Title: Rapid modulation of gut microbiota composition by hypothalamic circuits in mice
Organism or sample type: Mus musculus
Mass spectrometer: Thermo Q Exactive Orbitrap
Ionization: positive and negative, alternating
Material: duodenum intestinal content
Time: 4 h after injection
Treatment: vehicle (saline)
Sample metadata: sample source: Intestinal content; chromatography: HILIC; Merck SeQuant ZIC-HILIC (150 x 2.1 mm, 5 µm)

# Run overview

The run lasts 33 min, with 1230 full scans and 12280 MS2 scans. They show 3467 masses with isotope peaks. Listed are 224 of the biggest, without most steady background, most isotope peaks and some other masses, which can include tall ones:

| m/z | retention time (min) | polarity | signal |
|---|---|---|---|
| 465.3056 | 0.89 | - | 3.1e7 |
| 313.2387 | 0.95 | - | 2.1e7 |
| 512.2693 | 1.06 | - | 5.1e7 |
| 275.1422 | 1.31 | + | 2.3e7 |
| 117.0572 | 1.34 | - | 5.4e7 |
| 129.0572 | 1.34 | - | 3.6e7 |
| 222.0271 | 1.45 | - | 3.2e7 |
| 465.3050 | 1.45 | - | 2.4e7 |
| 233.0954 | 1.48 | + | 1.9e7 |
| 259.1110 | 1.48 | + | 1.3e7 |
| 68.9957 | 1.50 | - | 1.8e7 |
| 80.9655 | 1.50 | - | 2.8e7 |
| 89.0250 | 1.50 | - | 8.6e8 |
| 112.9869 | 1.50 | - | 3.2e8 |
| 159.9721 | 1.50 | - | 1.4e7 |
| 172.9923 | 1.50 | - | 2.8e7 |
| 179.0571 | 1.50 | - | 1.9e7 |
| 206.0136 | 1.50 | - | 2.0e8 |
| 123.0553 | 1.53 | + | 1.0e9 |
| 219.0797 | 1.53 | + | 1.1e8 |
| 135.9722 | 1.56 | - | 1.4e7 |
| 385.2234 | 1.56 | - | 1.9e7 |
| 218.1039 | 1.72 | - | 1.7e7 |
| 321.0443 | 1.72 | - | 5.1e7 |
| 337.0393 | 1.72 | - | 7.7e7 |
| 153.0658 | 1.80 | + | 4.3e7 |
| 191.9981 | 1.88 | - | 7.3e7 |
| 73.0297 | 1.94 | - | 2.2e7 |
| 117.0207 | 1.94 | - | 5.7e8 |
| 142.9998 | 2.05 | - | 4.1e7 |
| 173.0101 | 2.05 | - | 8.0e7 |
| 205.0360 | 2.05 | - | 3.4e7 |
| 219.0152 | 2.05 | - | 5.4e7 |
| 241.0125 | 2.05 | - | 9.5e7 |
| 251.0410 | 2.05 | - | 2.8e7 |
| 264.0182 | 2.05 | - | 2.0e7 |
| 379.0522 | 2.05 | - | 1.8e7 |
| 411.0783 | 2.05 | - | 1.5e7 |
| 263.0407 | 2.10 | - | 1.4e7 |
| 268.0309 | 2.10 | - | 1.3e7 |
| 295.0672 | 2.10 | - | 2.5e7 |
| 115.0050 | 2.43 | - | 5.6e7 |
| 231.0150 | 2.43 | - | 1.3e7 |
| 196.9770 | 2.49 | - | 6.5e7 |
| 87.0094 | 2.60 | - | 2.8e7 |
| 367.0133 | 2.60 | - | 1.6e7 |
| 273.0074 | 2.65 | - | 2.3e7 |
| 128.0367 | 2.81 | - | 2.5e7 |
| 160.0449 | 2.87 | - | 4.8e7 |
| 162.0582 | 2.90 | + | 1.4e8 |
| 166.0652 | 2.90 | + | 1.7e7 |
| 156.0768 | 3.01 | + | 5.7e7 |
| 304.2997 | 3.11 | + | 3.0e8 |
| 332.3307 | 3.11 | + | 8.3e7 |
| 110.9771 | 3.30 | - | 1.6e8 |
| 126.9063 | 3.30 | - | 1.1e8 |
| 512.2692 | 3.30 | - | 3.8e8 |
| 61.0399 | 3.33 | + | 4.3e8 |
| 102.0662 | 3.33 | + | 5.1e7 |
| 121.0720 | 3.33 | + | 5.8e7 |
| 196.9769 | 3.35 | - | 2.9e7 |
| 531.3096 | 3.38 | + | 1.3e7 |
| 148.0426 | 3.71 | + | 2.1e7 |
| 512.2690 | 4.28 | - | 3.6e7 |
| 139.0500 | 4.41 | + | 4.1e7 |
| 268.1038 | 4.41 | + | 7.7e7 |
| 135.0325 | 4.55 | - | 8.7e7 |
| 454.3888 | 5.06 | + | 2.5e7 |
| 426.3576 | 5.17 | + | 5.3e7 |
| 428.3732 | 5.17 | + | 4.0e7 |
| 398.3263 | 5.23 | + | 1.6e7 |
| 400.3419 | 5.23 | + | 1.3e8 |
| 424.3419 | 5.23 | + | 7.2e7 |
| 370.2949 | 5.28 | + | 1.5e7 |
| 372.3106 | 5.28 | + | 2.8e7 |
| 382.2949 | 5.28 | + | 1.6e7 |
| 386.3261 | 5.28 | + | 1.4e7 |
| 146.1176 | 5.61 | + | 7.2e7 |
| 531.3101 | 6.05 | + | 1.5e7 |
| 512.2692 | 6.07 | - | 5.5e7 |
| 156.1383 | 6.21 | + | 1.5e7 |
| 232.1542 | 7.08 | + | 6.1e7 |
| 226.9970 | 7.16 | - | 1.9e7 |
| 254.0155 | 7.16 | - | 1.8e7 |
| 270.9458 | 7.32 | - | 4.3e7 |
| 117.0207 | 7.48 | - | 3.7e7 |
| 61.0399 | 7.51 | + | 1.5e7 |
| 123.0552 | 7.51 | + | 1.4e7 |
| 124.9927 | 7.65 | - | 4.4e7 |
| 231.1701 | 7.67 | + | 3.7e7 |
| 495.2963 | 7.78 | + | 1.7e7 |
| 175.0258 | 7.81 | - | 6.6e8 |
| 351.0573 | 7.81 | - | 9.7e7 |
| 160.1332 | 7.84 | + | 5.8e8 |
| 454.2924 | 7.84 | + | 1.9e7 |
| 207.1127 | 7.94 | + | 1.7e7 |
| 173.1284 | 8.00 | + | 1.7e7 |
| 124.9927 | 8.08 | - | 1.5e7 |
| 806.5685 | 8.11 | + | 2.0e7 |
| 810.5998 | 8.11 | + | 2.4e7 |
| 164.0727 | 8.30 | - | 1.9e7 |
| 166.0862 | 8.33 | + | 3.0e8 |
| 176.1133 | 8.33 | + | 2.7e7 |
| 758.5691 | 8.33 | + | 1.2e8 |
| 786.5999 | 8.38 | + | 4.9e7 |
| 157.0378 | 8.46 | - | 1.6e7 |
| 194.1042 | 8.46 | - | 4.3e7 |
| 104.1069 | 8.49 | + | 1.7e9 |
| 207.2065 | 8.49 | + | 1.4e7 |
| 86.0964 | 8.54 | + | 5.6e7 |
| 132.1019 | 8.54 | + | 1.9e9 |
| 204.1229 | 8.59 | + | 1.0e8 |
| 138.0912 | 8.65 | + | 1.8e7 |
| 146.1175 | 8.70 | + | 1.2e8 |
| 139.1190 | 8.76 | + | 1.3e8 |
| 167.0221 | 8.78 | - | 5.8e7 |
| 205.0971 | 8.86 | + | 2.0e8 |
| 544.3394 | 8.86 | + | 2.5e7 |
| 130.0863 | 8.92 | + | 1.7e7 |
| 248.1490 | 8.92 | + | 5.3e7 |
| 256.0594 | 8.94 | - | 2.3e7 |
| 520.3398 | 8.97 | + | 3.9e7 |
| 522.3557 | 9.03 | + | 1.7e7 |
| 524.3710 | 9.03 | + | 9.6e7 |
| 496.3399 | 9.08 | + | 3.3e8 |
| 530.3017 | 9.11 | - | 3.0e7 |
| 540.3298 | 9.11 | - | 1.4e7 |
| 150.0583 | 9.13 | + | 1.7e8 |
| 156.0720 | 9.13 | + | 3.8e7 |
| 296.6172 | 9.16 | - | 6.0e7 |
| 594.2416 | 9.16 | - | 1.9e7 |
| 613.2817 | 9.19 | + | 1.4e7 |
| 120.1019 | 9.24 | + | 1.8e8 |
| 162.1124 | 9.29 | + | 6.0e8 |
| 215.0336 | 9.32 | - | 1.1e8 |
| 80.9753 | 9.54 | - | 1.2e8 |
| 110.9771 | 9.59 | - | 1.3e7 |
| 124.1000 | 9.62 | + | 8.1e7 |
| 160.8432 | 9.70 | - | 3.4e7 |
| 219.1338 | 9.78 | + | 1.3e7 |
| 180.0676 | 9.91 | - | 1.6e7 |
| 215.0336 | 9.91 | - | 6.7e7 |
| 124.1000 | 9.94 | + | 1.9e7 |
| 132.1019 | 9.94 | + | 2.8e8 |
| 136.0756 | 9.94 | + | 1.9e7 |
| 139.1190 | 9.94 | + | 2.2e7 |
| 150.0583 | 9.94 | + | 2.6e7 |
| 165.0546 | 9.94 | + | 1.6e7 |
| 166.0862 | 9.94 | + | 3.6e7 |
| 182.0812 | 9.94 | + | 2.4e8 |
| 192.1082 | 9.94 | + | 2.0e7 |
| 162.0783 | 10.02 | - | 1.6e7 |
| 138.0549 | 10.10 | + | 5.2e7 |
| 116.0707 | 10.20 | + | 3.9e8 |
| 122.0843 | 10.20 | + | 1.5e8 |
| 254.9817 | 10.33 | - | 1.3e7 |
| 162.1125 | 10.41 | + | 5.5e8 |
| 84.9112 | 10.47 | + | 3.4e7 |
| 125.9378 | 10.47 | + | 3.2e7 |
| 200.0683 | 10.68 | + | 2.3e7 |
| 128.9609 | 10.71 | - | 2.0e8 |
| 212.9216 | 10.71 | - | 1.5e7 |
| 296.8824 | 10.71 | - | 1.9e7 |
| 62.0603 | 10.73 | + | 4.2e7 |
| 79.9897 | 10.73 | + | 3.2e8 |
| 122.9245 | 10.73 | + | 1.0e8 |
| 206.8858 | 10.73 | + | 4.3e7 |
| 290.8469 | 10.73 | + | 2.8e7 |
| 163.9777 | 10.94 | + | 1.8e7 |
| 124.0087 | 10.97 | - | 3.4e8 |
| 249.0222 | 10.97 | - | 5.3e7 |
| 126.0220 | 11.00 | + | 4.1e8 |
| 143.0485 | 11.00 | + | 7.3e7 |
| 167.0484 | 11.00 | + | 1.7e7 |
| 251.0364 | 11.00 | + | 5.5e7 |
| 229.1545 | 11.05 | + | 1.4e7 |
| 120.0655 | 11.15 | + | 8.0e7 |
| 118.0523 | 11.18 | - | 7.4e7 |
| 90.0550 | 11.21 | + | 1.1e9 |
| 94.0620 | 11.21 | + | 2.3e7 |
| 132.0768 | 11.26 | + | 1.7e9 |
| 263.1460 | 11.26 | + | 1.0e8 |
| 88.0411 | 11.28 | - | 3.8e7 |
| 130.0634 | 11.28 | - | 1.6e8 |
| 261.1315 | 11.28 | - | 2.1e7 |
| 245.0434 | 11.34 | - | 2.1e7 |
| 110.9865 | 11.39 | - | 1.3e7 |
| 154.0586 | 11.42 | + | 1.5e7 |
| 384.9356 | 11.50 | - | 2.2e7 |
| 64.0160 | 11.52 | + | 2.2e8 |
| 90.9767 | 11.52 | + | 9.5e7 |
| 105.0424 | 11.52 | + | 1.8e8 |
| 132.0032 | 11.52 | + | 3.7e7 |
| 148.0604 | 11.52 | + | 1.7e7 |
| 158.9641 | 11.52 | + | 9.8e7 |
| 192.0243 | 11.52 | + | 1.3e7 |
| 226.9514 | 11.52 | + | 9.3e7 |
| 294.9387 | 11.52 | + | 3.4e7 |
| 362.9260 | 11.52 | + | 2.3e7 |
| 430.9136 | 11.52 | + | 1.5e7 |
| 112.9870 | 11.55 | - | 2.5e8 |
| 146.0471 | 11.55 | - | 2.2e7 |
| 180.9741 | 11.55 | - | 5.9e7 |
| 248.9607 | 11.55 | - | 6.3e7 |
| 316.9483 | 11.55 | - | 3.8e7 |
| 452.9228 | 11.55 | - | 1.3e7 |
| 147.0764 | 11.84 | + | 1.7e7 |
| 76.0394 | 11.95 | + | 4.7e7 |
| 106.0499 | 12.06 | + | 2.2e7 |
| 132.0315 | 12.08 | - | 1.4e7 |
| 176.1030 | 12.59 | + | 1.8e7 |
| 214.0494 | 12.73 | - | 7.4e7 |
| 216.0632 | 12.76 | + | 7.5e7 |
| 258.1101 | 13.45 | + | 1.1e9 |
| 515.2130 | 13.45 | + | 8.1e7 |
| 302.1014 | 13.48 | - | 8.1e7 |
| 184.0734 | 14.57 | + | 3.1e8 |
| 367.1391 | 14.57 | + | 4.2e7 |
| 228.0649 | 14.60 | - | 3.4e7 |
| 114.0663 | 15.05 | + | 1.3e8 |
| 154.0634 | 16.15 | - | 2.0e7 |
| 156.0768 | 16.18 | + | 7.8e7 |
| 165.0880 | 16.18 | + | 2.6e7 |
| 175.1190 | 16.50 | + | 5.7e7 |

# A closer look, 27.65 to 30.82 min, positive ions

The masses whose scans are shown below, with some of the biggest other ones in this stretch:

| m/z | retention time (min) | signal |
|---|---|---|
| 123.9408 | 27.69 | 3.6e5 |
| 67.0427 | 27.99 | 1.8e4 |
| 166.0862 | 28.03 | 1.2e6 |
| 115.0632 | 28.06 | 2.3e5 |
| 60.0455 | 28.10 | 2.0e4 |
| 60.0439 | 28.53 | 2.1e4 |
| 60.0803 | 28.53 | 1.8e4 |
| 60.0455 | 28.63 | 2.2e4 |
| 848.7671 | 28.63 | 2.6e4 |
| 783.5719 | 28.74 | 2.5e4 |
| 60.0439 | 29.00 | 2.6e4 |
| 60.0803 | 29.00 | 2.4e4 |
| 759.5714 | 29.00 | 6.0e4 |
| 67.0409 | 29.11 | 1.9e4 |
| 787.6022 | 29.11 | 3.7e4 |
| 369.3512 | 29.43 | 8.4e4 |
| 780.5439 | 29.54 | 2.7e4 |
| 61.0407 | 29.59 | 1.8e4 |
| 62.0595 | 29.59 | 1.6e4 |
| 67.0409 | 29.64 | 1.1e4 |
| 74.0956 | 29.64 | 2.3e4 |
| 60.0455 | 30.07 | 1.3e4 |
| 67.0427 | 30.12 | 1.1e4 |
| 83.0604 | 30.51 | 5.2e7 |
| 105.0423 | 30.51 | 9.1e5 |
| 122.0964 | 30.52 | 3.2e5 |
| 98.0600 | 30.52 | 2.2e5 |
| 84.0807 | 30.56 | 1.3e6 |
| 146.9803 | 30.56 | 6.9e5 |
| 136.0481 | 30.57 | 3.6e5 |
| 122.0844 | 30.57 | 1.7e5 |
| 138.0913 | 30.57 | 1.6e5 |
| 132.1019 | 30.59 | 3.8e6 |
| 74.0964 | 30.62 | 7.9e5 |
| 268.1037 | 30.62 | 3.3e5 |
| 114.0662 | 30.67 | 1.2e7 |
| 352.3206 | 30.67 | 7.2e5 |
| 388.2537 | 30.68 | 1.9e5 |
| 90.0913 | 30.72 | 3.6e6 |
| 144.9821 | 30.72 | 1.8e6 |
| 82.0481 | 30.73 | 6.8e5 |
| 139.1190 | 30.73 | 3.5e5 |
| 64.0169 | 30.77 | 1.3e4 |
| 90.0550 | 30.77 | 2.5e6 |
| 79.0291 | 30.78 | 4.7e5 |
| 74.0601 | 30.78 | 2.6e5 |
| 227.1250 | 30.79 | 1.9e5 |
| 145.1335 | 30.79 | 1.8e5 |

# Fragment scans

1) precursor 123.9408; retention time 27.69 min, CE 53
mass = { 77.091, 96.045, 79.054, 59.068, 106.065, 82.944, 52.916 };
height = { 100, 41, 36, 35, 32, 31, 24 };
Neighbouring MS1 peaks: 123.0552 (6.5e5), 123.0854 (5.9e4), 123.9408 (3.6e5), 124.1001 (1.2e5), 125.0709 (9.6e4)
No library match. Formula: undetermined.

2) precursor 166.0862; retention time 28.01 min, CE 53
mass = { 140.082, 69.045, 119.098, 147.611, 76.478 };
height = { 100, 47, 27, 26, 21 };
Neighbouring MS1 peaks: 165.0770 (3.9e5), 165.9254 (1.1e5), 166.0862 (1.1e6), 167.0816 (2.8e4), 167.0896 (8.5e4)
Ion formula probably C9H12NO2+. Some main peaks are unassigned, so the spectrum may be mixed.

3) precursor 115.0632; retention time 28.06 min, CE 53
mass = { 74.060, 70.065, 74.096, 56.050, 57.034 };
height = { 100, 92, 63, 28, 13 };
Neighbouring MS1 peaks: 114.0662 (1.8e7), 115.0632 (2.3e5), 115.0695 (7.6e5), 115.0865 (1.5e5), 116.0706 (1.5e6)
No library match. Formula: undetermined. Low-mass fragments fit 74.060 C3H8NO+, 70.065 C4H8N+, 57.034 C3H5O+, 56.050 C3H6N+. The spectrum may be mixed.

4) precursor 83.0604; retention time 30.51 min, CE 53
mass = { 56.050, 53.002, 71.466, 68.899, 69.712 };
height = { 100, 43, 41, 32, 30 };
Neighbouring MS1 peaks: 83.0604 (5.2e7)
C4H7N2+; most likely C4H6N2 as [M+H]+. No structure assigned. Some main peaks are unassigned, so the spectrum may be mixed.

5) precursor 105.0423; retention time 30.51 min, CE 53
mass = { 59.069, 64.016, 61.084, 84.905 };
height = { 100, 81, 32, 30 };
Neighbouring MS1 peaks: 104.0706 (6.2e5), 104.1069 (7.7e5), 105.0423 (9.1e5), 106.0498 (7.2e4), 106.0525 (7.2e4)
Composition C4H6N2Na+; not identified further. Another ion of the same compound would help confirm this.

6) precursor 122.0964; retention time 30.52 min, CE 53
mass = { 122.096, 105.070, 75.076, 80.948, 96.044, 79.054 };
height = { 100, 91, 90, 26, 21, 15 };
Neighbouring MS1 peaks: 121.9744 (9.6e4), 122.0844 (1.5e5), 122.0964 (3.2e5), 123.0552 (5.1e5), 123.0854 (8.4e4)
Composition C8H12N+; not identified further. The spectrum may be mixed.

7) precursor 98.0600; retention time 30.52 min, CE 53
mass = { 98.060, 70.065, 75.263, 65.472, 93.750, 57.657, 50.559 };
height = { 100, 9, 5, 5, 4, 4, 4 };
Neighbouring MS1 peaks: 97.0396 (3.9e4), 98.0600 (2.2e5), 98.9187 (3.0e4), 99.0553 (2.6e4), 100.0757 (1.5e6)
Composition C5H8NO+; not identified further. This scan alone may not settle the call.

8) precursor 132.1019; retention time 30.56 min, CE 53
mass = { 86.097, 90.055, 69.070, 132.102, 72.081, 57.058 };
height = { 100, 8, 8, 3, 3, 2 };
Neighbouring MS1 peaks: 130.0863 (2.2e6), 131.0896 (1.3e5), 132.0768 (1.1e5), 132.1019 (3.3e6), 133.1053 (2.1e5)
[M+H]+ of C6H13NO2; a weak lead is Leucine, CC(C)CC(N)C(=O)O or something close to it. Estimated probability 0.55. Likely class: Carboxylic acids and derivatives.
Peak assignments: 132.102 = precursor; 90.055 = C3H8NO2+; 86.097 = C5H12N+; 69.070 = C5H9+
Possible structures for C6H13NO2 [M+H]+ (probability): Leucine, CC(C)CC(N)C(=O)O 39%; Isoleucine, CCC(C)C(N)C(=O)O 10%; none of these 51%

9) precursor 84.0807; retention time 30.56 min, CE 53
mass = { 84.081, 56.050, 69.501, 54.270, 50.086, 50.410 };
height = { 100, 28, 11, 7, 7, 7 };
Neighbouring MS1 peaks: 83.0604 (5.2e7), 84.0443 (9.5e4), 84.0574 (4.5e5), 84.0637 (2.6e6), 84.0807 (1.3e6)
Composition C5H10N+; not identified further. This scan alone may not settle the call. The spectrum may be mixed.

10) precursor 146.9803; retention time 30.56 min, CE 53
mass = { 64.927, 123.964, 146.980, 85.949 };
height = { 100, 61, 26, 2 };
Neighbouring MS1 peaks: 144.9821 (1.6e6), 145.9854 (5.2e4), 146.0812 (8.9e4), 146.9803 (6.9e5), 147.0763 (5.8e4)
Reads as inorganic or metal-containing ion. This scan alone may not settle the call. Estimated probability 0.78.

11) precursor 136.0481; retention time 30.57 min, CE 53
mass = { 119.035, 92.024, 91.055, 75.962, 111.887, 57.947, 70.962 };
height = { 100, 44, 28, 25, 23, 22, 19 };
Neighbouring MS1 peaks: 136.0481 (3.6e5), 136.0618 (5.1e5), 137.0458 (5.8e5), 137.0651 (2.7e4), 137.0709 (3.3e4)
Composition C4H7N3NaO+; not identified further. Another ion of the same compound would help confirm this. The spectrum may be mixed.

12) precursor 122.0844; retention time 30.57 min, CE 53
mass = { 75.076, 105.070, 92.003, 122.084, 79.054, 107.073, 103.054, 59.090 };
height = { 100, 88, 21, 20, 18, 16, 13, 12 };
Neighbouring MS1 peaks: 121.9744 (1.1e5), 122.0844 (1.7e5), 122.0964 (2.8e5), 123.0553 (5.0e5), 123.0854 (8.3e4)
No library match. Formula: undetermined. Low-mass fragments fit 79.054 C6H7+. The spectrum may be mixed.

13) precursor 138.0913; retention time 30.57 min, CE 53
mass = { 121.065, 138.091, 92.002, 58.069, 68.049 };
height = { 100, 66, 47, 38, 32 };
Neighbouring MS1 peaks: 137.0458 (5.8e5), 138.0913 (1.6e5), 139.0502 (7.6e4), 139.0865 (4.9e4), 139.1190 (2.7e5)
C8H12NO+; most likely C8H11NO as [M+H]+. No structure assigned. Estimated probability 0.77.
Peak assignments: 138.091 = precursor; 121.065 = C8H9O+; 68.049 = C4H6N+
Possible structures for C8H11NO [M+H]+ (probability): Tyramine, NCCc1ccc(O)cc1 27%; 2-(6-aminocyclohexa-2,4-dien-1-ylidene)ethanol, NC1C=CC=CC1=CCO 5%; 1-(4-methylfuran-3-yl)prop-2-en-1-amine, C=CC(N)c1cocc1C 4%; none of these 64%

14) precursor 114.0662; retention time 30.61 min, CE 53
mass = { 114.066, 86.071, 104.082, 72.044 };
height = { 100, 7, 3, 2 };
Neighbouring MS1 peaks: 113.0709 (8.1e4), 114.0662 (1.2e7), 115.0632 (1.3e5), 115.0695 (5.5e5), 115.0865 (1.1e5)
Likely Creatinine, CN1CC(=O)NC1=N (C4H7N3O, [M+H]+). Estimated probability 0.71.
Peak assignments: 114.066 = precursor; 86.071 = C3H8N3+; 72.044 = C3H6NO+
Possible structures (probability): Creatinine, CN1CC(=O)NC1=N as [M+H]+ 71%; Creatine, CN(CC(=O)O)C(=N)N as [M+H-H2O]+ 5%; none of these 24%

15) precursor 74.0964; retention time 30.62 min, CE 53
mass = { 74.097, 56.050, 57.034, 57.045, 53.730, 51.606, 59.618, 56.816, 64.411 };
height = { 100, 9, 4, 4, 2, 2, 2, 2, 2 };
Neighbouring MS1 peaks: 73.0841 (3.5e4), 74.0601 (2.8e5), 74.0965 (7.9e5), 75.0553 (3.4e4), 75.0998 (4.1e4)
Composition C4H12N+; not identified further. This scan alone may not settle the call.

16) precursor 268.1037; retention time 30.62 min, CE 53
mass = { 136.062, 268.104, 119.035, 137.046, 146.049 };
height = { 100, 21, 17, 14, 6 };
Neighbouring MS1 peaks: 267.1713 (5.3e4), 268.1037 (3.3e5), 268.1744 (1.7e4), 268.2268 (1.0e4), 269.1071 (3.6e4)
Likely Adenosine, Nc1ncnc2c1ncn2C1OC(CO)C(O)C1O (C10H13N5O4, [M+H]+). Estimated probability 0.84. Likely class: Purine nucleosides.
Peak assignments: 268.104 = precursor; 137.046 = C5H5N4O+; 136.062 = C5H6N5+ protonated adenine; 119.035 = C5H3N4+
Possible structures for C10H13N5O4 [M+H]+ (probability): Adenosine, Nc1ncnc2c1ncn2C1OC(CO)C(O)C1O 84%; none of these 16%

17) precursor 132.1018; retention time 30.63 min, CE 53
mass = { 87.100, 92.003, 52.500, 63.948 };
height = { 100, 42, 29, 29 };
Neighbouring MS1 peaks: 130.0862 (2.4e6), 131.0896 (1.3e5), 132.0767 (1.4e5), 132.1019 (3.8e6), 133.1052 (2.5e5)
Composition C6H14NO2+; not identified further. Some main peaks are unassigned, so the spectrum may be mixed.

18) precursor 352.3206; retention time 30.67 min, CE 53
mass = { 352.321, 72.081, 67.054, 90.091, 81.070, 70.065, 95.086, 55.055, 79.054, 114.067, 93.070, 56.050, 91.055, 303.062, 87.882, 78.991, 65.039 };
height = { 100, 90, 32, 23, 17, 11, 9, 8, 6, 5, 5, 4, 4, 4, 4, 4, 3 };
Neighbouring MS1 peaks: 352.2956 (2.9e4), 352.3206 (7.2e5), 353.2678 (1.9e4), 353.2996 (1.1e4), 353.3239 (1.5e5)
[M+H]+ of C22H41NO2; a weak lead is 2-(dimethylamino)ethyl (9Z,12Z)-octadeca-9,12-dienoate, CCCCCC=CCC=CCCCCCCCC(=O)OCCN(C)C or something close to it. Estimated probability 0.56. Likely class: Fatty Acyls.
Peak assignments: 352.321 = precursor; 95.086 = C7H11+; 93.070 = C7H9+; 91.055 = C7H7+; 90.091 = C4H12NO+; 81.070 = C6H9+; 79.054 = C6H7+; 72.081 = C4H10N+; 70.065 = C4H8N+; 67.054 = C5H7+; 56.050 = C3H6N+; 55.055 = C4H7+

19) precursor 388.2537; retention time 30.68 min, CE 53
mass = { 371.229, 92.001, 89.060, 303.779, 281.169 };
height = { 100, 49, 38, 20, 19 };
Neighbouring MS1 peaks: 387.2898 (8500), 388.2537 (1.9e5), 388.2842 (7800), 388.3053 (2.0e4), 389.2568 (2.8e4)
[M+NH4]+ of C16H34O9; a weak lead is Octaethylene glycol, OCCOCCOCCOCCOCCOCCOCCOCCO or something close to it. Estimated probability 0.53.
Peak assignments: 371.229 = C16H35O9+; 89.060 = C4H9O2+
Possible structures for C16H34O9 [M+NH4]+ (probability): Octaethylene glycol, OCCOCCOCCOCCOCCOCCOCCOCCO 49%; none of these 51%

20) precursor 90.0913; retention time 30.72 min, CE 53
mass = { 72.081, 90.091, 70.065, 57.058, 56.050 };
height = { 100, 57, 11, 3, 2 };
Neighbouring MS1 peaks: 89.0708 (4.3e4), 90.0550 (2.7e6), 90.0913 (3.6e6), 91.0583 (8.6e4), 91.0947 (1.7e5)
Likely Dimethylethanolamine, CN(C)CCO (C4H11NO, [M+H]+). Estimated probability 0.77. Likely class: Organonitrogen compounds.
Peak assignments: 90.091 = precursor; 72.081 = C4H10N+
Possible structures for C4H11NO [M+H]+ (probability): Dimethylethanolamine, CN(C)CCO 77%; none of these 23%

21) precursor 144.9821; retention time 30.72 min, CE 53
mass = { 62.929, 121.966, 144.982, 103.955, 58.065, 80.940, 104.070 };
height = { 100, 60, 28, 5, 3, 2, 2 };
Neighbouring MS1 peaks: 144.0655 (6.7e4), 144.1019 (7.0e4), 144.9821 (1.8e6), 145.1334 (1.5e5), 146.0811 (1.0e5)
Reads as inorganic or metal-containing ion. Estimated probability 0.80.

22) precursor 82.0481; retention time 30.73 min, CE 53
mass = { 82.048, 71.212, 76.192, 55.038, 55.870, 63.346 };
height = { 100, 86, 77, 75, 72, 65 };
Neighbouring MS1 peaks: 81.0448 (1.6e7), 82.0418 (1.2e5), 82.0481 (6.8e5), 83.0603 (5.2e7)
Composition C4H5N2+; not identified further. What was isolated is the M+1 isotope of that ion.

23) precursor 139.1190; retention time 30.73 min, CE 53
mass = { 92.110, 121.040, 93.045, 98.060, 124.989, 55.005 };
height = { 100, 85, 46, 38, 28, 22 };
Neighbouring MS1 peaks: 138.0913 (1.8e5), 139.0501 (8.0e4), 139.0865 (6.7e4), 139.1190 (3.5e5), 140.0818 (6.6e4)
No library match. Formula: undetermined.

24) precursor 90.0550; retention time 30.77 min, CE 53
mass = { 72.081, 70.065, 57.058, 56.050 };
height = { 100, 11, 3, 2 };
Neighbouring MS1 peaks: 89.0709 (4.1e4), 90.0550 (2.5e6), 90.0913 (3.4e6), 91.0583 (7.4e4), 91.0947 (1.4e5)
Composition C3H8NO2+; not identified further. Some main peaks are unassigned, so the spectrum may be mixed. The spectrum may be mixed.

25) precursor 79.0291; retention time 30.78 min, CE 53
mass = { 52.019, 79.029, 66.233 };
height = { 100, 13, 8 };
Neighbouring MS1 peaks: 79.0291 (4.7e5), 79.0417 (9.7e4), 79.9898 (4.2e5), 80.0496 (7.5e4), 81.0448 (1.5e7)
Composition C4H3N2+; not identified further. This scan alone may not settle the call. Estimated probability 0.93.
Peak assignments: 79.029 = precursor; 52.019 = C3H2N+
Possible structures for C4H2N2 [M+H]+ (probability): fumaronitrile, N#CC=CC#N 10%; none of these 90%

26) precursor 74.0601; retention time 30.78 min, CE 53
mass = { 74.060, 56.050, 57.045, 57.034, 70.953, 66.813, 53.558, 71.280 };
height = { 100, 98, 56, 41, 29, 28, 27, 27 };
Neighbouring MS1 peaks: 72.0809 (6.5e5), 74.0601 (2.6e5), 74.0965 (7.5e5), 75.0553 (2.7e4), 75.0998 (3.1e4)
C3H8NO+; most likely C3H7NO as [M+H]+. No structure assigned. The spectrum may be mixed.

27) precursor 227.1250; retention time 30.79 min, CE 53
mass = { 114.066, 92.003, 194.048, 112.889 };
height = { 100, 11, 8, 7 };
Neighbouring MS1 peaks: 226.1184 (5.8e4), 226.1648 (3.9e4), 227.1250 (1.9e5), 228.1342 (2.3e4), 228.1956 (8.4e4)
Composition C8H15N6O2+; not identified further. This scan alone may not settle the call. Estimated probability 0.96.
Peak assignments: 114.066 = C4H8N3O+

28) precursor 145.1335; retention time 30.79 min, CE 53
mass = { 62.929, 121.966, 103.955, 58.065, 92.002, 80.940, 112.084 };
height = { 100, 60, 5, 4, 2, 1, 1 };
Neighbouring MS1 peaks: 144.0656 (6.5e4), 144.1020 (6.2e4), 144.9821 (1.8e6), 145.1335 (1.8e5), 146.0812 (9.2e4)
Composition C7H17N2O+; not identified further. Another ion of the same compound would help confirm this. Some main peaks are unassigned, so the spectrum may be mixed. The spectrum may be mixed.

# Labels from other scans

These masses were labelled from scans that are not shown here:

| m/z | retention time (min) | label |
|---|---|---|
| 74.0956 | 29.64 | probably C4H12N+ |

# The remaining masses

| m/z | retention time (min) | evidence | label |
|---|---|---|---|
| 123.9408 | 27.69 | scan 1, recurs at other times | unknown (perhaps background, or a peak's tail) |
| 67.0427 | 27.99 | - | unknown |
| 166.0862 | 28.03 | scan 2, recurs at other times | tentatively C9H12NO2+ (the spectrum may be mixed) (perhaps background, or a peak's tail) |
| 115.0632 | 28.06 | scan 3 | unknown |
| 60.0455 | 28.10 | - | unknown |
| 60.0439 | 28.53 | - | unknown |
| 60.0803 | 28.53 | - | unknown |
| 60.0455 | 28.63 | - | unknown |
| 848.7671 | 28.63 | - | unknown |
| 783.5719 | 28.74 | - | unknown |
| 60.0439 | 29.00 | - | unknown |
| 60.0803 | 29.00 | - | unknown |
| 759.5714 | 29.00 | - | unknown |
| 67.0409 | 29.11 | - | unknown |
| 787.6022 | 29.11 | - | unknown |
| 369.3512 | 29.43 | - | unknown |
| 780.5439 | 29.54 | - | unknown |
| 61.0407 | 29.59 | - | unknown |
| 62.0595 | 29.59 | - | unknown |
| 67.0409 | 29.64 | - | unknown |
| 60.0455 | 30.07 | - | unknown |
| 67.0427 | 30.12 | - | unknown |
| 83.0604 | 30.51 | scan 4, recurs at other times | probably C4H6N2 [M+H]+ (the spectrum may be mixed) (perhaps background, or a peak's tail) |
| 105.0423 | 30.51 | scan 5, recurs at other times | probably C4H6N2Na+ (perhaps background, or a peak's tail) |
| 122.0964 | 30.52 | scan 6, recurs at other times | probably C8H12N+ (the spectrum may be mixed) (perhaps background, or a peak's tail) |
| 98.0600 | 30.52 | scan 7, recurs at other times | probably C5H8NO+ (perhaps background, or a peak's tail) |
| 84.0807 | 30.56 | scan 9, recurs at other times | probably C5H10N+ (the spectrum may be mixed) (perhaps background, or a peak's tail) |
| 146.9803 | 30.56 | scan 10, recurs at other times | probably an inorganic or metal-containing ion (perhaps background, or a peak's tail) |
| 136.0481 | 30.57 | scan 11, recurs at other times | probably C4H7N3NaO+ (the spectrum may be mixed) (perhaps background, or a peak's tail) |
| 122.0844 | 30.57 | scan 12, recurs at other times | unknown (perhaps background, or a peak's tail) |
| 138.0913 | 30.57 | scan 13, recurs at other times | probably C8H11NO [M+H]+ (perhaps background, or a peak's tail) |
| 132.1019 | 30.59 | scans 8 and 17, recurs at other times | tentatively Leucine or an isomer, C6H13NO2 [M+H]+ (perhaps background, or a peak's tail) |
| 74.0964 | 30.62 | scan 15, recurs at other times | probably C4H12N+ (perhaps background, or a peak's tail) |
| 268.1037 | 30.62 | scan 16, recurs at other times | likely Adenosine, C10H13N5O4 [M+H]+ (perhaps background, or a peak's tail) |
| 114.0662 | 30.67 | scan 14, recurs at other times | likely Creatinine, C4H7N3O [M+H]+ (perhaps background, or a peak's tail) |
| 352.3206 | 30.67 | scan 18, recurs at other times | tentatively 2-(dimethylamino)ethyl (9Z,12Z)-octadeca-9,12-dienoate or an isomer, C22H41NO2 [M+H]+ (perhaps background, or a peak's tail) |
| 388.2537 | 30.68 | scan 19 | tentatively Octaethylene glycol or an isomer, C16H34O9 [M+NH4]+, usually a lab contaminant |
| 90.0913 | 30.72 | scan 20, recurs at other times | likely Dimethylethanolamine, C4H11NO [M+H]+ (perhaps background, or a peak's tail) |
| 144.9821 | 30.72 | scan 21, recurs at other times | probably an inorganic or metal-containing ion (perhaps background, or a peak's tail) |
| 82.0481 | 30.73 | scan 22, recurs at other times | perhaps an isotope peak of C4H5N2+ (perhaps background, or a peak's tail) |
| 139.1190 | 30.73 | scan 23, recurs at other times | unknown (perhaps background, or a peak's tail) |
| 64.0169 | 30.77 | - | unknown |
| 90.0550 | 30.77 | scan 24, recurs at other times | probably C3H8NO2+ (the spectrum may be mixed) (perhaps background, or a peak's tail) |
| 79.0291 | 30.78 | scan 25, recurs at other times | probably C4H3N2+ (perhaps background, or a peak's tail) |
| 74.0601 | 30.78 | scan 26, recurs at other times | probably C3H7NO [M+H]+ (the spectrum may be mixed) (perhaps background, or a peak's tail) |
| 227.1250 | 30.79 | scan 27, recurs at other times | probably C8H15N6O2+ (perhaps background, or a peak's tail) |
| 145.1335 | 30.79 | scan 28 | probably C7H17N2O+ (the spectrum may be mixed) |